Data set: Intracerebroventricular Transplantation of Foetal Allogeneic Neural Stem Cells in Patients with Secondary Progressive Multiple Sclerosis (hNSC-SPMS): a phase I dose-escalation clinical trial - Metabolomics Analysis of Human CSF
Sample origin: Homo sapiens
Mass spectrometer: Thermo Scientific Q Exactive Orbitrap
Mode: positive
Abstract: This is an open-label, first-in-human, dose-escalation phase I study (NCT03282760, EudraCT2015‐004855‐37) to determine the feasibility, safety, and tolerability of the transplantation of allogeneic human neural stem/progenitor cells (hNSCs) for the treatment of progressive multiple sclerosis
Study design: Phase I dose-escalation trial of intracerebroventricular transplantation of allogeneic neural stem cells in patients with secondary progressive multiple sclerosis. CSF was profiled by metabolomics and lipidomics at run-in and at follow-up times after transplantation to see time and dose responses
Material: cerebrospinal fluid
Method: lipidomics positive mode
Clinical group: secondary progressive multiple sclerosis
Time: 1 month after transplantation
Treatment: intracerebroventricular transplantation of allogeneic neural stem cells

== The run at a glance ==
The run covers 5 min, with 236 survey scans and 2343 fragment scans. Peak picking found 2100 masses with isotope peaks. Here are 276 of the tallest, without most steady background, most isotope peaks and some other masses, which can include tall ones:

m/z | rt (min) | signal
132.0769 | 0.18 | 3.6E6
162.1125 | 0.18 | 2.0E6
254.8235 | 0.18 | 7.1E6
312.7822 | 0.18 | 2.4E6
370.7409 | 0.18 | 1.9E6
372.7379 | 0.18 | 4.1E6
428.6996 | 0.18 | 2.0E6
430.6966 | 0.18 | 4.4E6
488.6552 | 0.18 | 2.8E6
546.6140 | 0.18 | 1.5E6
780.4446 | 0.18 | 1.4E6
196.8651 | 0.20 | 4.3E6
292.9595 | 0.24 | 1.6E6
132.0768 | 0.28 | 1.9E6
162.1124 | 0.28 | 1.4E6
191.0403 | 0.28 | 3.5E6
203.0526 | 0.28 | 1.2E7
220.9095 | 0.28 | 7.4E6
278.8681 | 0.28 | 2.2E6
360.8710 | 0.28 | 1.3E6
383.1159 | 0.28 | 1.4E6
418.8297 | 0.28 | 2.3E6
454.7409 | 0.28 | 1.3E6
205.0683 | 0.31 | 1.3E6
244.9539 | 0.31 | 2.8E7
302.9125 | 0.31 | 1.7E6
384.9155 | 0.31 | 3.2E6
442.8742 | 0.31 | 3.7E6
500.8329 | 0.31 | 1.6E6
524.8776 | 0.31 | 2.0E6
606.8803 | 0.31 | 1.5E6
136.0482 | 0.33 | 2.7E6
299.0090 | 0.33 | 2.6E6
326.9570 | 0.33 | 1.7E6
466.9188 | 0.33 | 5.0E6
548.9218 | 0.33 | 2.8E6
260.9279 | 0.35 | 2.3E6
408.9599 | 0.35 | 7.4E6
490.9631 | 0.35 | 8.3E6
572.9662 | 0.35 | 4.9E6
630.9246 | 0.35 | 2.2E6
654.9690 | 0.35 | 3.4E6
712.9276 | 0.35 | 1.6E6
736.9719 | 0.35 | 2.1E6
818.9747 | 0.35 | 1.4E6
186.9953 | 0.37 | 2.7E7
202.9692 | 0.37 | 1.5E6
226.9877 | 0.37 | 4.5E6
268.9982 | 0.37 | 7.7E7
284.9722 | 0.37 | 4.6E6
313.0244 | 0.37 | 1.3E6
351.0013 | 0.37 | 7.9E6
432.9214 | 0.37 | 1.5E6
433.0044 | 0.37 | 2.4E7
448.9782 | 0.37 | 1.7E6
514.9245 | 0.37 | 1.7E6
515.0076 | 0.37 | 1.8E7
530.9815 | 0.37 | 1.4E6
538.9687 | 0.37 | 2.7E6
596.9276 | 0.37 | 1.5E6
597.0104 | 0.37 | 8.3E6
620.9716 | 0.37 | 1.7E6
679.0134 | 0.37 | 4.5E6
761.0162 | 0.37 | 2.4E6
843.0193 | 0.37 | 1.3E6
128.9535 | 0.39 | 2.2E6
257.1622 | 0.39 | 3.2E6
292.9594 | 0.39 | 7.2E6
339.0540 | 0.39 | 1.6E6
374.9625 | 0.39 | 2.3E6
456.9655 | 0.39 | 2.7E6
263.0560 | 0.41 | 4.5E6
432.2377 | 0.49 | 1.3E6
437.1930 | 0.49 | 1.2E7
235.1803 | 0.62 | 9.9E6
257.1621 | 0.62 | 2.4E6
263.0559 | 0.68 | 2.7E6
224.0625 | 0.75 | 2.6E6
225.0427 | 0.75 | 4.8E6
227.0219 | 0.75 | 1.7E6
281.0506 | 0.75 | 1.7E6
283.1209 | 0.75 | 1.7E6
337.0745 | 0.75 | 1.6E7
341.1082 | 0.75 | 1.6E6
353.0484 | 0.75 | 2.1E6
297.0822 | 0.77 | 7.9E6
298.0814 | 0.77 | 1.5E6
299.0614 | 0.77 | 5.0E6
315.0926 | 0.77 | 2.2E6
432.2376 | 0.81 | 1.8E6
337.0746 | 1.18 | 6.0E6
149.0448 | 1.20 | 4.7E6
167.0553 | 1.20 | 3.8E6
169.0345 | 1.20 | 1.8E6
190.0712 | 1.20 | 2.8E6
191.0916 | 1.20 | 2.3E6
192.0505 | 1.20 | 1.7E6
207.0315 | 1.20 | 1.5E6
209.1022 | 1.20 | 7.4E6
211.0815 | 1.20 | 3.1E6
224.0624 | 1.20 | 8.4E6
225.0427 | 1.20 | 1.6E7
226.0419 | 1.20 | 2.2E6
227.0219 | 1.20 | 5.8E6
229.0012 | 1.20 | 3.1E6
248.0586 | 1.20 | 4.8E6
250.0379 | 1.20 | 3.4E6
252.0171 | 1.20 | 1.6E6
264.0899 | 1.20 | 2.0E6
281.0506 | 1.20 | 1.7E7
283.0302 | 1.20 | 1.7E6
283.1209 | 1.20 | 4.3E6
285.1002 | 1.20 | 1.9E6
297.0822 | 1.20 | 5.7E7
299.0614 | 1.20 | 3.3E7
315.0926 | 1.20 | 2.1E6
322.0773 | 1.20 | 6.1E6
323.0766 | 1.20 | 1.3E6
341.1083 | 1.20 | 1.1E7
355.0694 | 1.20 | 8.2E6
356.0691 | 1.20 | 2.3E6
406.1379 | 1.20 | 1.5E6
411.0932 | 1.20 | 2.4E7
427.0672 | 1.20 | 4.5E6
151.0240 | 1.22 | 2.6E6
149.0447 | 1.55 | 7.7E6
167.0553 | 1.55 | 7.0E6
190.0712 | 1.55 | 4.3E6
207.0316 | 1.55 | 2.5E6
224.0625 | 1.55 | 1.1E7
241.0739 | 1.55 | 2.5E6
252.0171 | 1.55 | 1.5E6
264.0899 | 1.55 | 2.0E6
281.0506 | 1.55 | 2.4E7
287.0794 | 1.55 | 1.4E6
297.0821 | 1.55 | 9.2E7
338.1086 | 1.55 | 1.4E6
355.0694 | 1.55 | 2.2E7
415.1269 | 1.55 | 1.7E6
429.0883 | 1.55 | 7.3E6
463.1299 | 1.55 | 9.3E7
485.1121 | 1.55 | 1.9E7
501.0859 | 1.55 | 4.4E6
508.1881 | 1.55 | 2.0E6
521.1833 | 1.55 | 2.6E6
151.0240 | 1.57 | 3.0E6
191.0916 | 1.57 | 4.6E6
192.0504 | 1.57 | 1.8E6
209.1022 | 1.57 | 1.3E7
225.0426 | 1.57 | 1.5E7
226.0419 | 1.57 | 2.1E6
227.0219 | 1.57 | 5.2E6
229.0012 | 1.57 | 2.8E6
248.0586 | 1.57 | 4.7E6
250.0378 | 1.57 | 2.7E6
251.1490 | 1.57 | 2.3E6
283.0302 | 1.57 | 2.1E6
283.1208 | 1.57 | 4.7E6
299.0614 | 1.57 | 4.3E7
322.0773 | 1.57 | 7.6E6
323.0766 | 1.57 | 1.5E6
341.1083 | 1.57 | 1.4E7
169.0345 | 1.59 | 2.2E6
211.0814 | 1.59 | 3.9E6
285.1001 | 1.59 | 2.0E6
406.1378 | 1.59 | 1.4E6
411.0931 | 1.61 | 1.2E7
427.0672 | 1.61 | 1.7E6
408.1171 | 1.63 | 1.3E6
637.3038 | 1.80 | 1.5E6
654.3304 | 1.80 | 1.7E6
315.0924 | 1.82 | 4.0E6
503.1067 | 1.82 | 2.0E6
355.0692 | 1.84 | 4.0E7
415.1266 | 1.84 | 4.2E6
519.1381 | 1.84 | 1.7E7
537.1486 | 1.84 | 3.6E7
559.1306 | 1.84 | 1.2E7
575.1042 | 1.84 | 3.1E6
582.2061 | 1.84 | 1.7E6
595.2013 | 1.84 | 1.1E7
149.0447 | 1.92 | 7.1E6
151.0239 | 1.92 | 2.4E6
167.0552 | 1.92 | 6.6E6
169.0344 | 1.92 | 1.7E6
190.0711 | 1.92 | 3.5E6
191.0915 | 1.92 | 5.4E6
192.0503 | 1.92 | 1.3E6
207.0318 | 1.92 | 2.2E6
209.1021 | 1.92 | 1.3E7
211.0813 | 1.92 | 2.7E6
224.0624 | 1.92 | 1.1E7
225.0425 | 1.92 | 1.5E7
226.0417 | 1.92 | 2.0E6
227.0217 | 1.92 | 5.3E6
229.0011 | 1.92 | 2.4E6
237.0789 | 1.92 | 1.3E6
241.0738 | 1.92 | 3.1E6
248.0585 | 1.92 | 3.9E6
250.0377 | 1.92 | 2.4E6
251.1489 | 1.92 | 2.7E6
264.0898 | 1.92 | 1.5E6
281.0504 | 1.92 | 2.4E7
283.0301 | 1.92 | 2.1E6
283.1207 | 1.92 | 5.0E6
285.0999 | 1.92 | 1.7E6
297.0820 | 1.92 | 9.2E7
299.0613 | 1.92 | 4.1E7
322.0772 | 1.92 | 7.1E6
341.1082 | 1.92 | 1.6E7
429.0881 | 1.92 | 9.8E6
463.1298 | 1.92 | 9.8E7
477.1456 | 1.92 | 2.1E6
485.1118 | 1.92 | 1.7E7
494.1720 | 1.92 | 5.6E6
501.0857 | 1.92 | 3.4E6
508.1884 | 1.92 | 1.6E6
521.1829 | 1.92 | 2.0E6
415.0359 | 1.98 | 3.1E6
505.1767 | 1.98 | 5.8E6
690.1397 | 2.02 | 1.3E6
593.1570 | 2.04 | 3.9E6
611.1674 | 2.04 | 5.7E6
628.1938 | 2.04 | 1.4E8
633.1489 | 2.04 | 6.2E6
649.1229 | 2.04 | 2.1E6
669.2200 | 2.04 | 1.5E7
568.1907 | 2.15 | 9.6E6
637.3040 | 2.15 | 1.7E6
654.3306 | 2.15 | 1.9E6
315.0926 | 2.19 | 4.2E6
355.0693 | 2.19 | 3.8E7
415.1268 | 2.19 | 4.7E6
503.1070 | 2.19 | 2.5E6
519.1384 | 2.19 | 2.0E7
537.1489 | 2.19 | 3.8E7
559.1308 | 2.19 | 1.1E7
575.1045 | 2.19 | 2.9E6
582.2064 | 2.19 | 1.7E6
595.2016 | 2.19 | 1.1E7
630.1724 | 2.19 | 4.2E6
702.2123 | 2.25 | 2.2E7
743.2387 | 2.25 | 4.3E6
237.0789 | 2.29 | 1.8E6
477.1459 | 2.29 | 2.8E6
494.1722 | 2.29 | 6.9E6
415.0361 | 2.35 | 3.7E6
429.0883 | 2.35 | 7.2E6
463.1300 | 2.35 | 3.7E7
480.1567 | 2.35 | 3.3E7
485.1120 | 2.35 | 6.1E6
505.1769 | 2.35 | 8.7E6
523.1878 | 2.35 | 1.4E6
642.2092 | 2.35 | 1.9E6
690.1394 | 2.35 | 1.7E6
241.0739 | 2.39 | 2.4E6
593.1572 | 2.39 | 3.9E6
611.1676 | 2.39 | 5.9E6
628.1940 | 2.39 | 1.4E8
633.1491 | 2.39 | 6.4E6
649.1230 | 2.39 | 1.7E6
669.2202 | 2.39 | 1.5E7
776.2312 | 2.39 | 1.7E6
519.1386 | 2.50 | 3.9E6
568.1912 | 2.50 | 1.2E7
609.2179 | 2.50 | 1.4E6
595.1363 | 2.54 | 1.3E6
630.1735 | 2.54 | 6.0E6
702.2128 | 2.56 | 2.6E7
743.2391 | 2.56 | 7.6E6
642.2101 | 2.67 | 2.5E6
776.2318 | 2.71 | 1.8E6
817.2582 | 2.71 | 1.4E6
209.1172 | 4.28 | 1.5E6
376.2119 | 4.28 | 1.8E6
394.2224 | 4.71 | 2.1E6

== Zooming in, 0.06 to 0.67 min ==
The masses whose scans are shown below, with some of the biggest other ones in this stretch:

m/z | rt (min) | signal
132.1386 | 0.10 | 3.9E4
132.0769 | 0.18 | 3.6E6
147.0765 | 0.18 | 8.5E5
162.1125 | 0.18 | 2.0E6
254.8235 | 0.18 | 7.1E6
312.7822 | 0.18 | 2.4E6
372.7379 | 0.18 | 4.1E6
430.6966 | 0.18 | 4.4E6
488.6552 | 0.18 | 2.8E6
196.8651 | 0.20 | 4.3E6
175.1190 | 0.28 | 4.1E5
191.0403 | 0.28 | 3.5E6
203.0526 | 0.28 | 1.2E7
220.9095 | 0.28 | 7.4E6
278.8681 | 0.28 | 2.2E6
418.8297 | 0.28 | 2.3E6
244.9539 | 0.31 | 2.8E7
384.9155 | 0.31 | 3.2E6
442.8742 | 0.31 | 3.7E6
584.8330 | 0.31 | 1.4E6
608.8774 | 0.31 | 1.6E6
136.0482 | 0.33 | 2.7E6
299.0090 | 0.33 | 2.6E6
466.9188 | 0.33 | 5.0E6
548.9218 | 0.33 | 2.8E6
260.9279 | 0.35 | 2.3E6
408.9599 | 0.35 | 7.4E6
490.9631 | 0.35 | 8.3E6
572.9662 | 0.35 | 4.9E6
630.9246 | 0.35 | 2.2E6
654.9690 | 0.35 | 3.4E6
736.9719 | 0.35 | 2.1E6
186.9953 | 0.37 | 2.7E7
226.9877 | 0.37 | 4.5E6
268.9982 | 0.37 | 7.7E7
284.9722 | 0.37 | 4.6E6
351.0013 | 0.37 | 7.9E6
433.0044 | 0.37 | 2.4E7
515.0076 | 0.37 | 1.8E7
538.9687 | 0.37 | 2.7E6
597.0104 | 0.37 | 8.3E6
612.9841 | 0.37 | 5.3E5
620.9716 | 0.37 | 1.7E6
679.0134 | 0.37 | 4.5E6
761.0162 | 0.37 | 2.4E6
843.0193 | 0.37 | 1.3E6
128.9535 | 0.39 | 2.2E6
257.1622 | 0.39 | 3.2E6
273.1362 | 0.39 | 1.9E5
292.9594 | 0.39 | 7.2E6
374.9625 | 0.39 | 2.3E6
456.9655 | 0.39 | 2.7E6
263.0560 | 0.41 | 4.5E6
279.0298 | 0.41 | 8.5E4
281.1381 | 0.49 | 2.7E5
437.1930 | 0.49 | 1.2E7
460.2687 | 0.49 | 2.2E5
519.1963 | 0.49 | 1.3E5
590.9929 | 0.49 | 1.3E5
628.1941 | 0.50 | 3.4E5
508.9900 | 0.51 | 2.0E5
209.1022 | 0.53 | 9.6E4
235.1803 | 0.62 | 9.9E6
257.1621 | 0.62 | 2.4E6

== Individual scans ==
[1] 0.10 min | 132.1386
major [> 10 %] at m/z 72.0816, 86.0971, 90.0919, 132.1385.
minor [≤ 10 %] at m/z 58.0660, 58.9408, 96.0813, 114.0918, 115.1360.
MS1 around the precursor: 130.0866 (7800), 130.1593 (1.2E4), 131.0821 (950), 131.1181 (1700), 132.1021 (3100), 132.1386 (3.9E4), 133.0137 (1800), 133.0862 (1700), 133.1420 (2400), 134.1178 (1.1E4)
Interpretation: C7H18NO+; most likely C7H17NO as [M+H]+. No structure assigned. Class: Organonitrogen compounds.
Chance of each structure for C7H17NO [M+H]+: N-methyl-N-propylpropan-1-amine oxide, CCC[N+](C)([O-])CCC (in silico) (0.13) | not listed (0.87)

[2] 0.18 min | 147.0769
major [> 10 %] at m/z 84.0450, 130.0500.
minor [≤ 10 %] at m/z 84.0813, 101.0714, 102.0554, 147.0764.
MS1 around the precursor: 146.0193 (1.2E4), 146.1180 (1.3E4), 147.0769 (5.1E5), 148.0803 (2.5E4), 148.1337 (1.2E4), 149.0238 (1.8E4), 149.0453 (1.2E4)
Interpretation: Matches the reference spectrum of Glutamine. Formula C5H10N2O3, ion [M+H]+, structure N=C(O)CCC(N)C(=O)O.

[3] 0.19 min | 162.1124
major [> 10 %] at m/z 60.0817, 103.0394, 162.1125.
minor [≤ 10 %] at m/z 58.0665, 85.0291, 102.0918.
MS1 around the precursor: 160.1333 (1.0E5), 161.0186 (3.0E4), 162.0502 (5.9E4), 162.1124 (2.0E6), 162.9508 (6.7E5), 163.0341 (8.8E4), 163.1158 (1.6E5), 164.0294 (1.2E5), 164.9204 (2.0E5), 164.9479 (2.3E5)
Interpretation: Assigned ions: 103.0394 C4H7O3+, 102.0918 C5H12NO+, 85.0291 C4H5O2+, 60.0817 C3H10N+. Composition C7H16NO3+; not identified further.

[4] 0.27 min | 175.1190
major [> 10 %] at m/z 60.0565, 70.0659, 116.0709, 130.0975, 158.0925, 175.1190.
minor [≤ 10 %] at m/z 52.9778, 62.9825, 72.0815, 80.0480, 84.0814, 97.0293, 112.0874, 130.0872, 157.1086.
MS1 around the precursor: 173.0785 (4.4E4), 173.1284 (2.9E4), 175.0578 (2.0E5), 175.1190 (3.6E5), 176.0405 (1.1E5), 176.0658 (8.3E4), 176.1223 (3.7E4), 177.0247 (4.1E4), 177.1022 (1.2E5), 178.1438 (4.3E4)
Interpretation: Level 2: Arginine | C6H14N4O2 | [M+H]+ | N=C(N)NCCCC(N)C(=O)O

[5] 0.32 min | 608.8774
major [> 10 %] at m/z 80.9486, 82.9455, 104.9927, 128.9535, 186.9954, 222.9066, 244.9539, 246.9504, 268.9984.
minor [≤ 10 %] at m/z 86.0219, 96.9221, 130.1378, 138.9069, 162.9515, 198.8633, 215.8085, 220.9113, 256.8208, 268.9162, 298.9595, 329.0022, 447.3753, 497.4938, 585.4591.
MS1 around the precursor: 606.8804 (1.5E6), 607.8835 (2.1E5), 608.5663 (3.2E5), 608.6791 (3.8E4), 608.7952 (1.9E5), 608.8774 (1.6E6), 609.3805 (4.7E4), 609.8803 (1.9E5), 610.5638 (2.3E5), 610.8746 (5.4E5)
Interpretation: Likely inorganic or metal-containing ion.

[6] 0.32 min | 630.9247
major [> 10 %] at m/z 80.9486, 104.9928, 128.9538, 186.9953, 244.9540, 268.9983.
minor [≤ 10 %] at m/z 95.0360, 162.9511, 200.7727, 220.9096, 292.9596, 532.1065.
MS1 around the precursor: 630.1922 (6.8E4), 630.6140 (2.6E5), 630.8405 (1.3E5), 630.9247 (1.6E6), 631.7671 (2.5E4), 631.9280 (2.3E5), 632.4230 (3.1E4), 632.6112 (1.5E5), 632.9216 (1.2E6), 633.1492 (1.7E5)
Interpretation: Likely salt cluster ion: C12H18O12Cl2Na9+.

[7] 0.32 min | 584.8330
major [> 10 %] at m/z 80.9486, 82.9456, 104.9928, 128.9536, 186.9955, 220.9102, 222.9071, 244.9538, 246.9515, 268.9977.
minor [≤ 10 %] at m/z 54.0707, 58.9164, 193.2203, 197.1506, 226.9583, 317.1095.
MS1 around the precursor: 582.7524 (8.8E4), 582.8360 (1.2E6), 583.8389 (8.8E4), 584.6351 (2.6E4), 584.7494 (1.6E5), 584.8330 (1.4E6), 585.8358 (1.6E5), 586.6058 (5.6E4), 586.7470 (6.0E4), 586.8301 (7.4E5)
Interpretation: Likely inorganic or metal-containing ion.

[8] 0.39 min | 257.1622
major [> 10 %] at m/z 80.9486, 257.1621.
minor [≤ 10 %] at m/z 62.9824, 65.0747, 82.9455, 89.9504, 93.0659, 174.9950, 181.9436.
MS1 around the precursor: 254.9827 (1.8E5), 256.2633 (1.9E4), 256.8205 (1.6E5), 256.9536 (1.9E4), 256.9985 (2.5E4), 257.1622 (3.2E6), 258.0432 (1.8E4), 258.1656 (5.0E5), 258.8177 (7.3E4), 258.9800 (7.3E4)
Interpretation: Ion formula probably C14H22N2NaO+. This ion alone may not settle the call.

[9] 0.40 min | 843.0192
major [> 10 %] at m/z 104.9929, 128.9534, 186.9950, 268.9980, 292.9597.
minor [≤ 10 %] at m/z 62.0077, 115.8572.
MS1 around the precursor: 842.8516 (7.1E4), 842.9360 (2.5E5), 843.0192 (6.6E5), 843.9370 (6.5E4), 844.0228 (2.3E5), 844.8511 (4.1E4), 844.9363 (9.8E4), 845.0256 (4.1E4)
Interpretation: Likely salt cluster ion: C20H30O20Na11+.

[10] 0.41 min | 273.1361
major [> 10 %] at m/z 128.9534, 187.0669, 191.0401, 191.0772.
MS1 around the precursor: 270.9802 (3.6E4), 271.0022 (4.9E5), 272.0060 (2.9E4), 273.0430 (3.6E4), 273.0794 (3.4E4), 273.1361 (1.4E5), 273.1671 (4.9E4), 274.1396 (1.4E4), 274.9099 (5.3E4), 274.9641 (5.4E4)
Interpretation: Ion formula probably C14H22KN2O+. This ion alone may not settle the call. Some main peaks are unassigned, so the spectrum may be mixed.

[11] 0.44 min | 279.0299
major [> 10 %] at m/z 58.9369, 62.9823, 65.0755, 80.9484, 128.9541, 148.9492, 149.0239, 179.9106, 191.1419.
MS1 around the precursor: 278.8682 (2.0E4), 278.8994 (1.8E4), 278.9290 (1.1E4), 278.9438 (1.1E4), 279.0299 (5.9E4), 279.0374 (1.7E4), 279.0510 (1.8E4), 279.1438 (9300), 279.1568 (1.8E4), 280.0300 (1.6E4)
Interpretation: Likely inorganic or metal-containing ion. The spectrum may be mixed.

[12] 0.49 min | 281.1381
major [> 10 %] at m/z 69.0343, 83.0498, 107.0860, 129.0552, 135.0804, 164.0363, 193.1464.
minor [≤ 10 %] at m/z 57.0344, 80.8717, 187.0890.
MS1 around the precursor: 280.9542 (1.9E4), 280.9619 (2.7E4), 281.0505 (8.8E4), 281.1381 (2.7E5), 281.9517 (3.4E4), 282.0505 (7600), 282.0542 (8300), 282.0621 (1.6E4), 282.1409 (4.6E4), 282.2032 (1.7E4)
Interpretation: Assigned ions: 135.0804 C9H11O+, 129.0552 C6H9O3+, 107.0860 C8H11+, 83.0498 C5H7O+, 69.0343 C4H5O+, 57.0344 C3H5O+. Composition C15H21O5+; not identified further.
Chance of each structure for C15H22O6 [M+H-H2O]+: Cc1ccc(C2OC(CO)C(O)C(C(O)CO)O2)cc1C (0.27) | Cc1ccc(C2OCC(O)C(C(O)C(O)CO)O2)cc1C (0.09) | Cc1ccc(C2OCC(O)C(C(O)C(O)CO)O2)c(C)c1 (0.07) | not listed (0.57)

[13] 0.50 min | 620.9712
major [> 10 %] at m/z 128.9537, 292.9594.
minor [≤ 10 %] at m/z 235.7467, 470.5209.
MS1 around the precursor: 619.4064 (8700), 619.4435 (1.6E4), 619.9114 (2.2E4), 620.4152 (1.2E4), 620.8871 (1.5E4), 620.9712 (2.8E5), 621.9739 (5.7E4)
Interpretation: Likely inorganic or metal-containing ion.

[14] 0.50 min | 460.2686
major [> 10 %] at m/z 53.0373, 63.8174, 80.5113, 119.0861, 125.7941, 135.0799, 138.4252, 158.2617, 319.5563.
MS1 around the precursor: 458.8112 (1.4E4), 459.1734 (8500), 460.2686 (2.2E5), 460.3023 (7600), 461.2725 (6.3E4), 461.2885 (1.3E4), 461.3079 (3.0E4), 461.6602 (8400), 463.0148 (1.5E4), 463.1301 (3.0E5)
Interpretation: Ion formula probably C26H38NO6+. A better scan would help confirm this.

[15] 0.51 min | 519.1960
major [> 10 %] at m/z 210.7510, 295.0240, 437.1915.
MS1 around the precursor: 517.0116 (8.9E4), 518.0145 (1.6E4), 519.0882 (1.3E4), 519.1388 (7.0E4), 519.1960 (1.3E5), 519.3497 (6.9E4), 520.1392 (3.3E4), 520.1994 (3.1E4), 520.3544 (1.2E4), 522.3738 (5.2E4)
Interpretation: Likely siloxane background ion. A better scan would help confirm this. The spectrum may be mixed.

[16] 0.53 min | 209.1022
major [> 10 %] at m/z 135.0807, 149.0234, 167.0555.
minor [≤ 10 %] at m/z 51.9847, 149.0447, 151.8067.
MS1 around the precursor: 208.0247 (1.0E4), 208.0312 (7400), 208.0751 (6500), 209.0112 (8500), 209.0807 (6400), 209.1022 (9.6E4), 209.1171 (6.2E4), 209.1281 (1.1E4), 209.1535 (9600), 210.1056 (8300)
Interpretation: Assigned product ions: 167.0555 C5H11O6+, 149.0447 C5H9O5+. Ion formula probably C8H17O6+. The spectrum may be mixed.
Chance of each structure for C8H16O6 [M+H]+: propan-2-yl (2S,3R,4R)-2,3,4,5-tetrahydroxypentanoate, CC(C)OC(=O)C(O)C(O)C(O)CO (0.19) | not listed (0.81)

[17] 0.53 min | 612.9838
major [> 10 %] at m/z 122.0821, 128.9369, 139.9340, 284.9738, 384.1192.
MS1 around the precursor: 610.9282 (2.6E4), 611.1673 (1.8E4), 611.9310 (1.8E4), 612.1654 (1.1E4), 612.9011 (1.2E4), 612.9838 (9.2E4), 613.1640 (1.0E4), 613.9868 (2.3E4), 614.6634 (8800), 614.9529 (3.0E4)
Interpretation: Likely inorganic or metal-containing ion.

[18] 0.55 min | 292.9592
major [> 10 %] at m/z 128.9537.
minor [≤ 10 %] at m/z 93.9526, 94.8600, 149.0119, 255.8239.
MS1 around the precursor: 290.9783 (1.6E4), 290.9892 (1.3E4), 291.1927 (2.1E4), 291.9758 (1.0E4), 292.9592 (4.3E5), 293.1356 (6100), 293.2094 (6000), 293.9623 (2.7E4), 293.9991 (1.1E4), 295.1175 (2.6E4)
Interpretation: Likely inorganic or metal-containing ion.

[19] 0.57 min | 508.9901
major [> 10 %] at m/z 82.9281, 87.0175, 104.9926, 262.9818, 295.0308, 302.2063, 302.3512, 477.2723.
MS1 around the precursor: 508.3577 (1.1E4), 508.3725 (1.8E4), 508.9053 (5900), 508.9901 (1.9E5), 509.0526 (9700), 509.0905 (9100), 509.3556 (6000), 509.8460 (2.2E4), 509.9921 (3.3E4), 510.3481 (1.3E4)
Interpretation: Likely inorganic or metal-containing ion. A better scan would help confirm this.

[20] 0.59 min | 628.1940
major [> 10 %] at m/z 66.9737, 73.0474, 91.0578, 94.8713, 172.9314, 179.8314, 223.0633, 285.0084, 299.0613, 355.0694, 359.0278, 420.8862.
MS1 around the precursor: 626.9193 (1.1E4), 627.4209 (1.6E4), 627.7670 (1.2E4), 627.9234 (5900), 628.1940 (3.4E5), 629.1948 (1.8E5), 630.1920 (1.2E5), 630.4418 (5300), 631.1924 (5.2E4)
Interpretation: Likely siloxane background ion.

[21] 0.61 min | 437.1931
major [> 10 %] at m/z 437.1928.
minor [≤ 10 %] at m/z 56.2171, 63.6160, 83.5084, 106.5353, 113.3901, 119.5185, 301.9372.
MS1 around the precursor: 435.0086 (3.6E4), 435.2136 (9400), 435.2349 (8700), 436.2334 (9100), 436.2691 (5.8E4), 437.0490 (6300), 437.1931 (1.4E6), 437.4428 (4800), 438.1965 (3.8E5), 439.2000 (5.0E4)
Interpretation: Ion formula probably C24H30NaO6+. A better scan would help confirm this.

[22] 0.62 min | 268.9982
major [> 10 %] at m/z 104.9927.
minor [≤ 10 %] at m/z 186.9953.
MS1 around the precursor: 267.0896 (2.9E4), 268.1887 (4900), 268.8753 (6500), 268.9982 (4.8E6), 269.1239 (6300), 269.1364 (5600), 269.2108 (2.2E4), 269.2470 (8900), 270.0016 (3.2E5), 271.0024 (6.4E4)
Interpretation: Likely salt cluster ion: C6H9O6Na4+.

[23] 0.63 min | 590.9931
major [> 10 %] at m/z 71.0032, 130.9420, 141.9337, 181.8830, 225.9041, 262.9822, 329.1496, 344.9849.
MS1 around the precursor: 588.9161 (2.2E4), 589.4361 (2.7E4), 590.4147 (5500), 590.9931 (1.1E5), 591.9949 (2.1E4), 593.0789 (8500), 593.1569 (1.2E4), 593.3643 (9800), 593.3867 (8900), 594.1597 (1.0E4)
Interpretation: Likely inorganic or metal-containing ion.

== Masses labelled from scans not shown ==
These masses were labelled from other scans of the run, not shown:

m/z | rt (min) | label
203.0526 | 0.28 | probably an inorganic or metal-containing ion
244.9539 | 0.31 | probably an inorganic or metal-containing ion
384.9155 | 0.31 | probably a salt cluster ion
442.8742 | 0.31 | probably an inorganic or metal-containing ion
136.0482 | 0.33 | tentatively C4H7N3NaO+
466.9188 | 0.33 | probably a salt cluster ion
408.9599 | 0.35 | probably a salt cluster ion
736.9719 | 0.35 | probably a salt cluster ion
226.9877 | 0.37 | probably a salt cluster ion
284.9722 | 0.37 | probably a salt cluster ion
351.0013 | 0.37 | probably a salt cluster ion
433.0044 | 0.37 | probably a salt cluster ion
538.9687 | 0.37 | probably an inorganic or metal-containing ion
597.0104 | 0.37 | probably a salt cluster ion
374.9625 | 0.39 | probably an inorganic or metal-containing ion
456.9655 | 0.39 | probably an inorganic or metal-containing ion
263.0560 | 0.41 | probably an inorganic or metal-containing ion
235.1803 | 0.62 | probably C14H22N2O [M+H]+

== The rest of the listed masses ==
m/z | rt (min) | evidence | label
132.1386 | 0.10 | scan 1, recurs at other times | probably C7H17NO [M+H]+ (perhaps background, or a peak's tail)
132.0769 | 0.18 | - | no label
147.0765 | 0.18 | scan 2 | putatively Glutamine, C5H10N2O3 [M+H]+
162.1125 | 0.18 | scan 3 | C7H16NO3+
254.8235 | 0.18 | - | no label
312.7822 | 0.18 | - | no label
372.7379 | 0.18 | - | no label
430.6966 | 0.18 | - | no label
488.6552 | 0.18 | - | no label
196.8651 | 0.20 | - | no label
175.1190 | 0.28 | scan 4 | putatively Arginine, C6H14N4O2 [M+H]+
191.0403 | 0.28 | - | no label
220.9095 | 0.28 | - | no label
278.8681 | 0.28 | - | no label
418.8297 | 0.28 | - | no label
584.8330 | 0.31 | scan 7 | probably an inorganic or metal-containing ion
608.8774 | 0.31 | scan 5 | probably an inorganic or metal-containing ion
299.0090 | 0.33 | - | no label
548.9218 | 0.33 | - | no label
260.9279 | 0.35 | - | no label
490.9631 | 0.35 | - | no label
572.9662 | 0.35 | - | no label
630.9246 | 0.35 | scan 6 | probably a salt cluster ion
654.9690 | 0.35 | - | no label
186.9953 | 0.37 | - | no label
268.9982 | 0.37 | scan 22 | probably a salt cluster ion
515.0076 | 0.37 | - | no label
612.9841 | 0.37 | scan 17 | probably an inorganic or metal-containing ion
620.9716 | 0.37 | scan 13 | probably an inorganic or metal-containing ion
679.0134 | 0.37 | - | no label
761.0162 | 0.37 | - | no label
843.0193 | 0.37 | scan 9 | probably a salt cluster ion
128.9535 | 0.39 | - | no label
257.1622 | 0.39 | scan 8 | tentatively C14H22N2NaO+
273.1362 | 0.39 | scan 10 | tentatively C14H22KN2O+ (the spectrum may be mixed)
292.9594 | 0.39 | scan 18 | probably an inorganic or metal-containing ion
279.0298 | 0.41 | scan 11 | probably an inorganic or metal-containing ion
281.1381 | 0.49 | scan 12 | C15H21O5+
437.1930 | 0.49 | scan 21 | tentatively C24H30NaO6+
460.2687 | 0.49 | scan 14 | tentatively C26H38NO6+
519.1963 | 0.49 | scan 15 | probably a siloxane background ion
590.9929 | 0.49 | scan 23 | probably an inorganic or metal-containing ion
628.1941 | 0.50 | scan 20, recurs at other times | probably a siloxane background ion (perhaps background, or a peak's tail)
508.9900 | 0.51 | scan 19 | probably an inorganic or metal-containing ion
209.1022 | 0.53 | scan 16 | tentatively C8H17O6+ (the spectrum may be mixed)
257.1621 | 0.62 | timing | probably [M+Na]+ of the molecule that gives 235.1803 (C14H22N2O)

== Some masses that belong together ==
- At 0.62 min, 2 masses probably come from one molecule, C14H22N2O: 235.1803 [M+H]+ and 257.1621 [M+Na]+.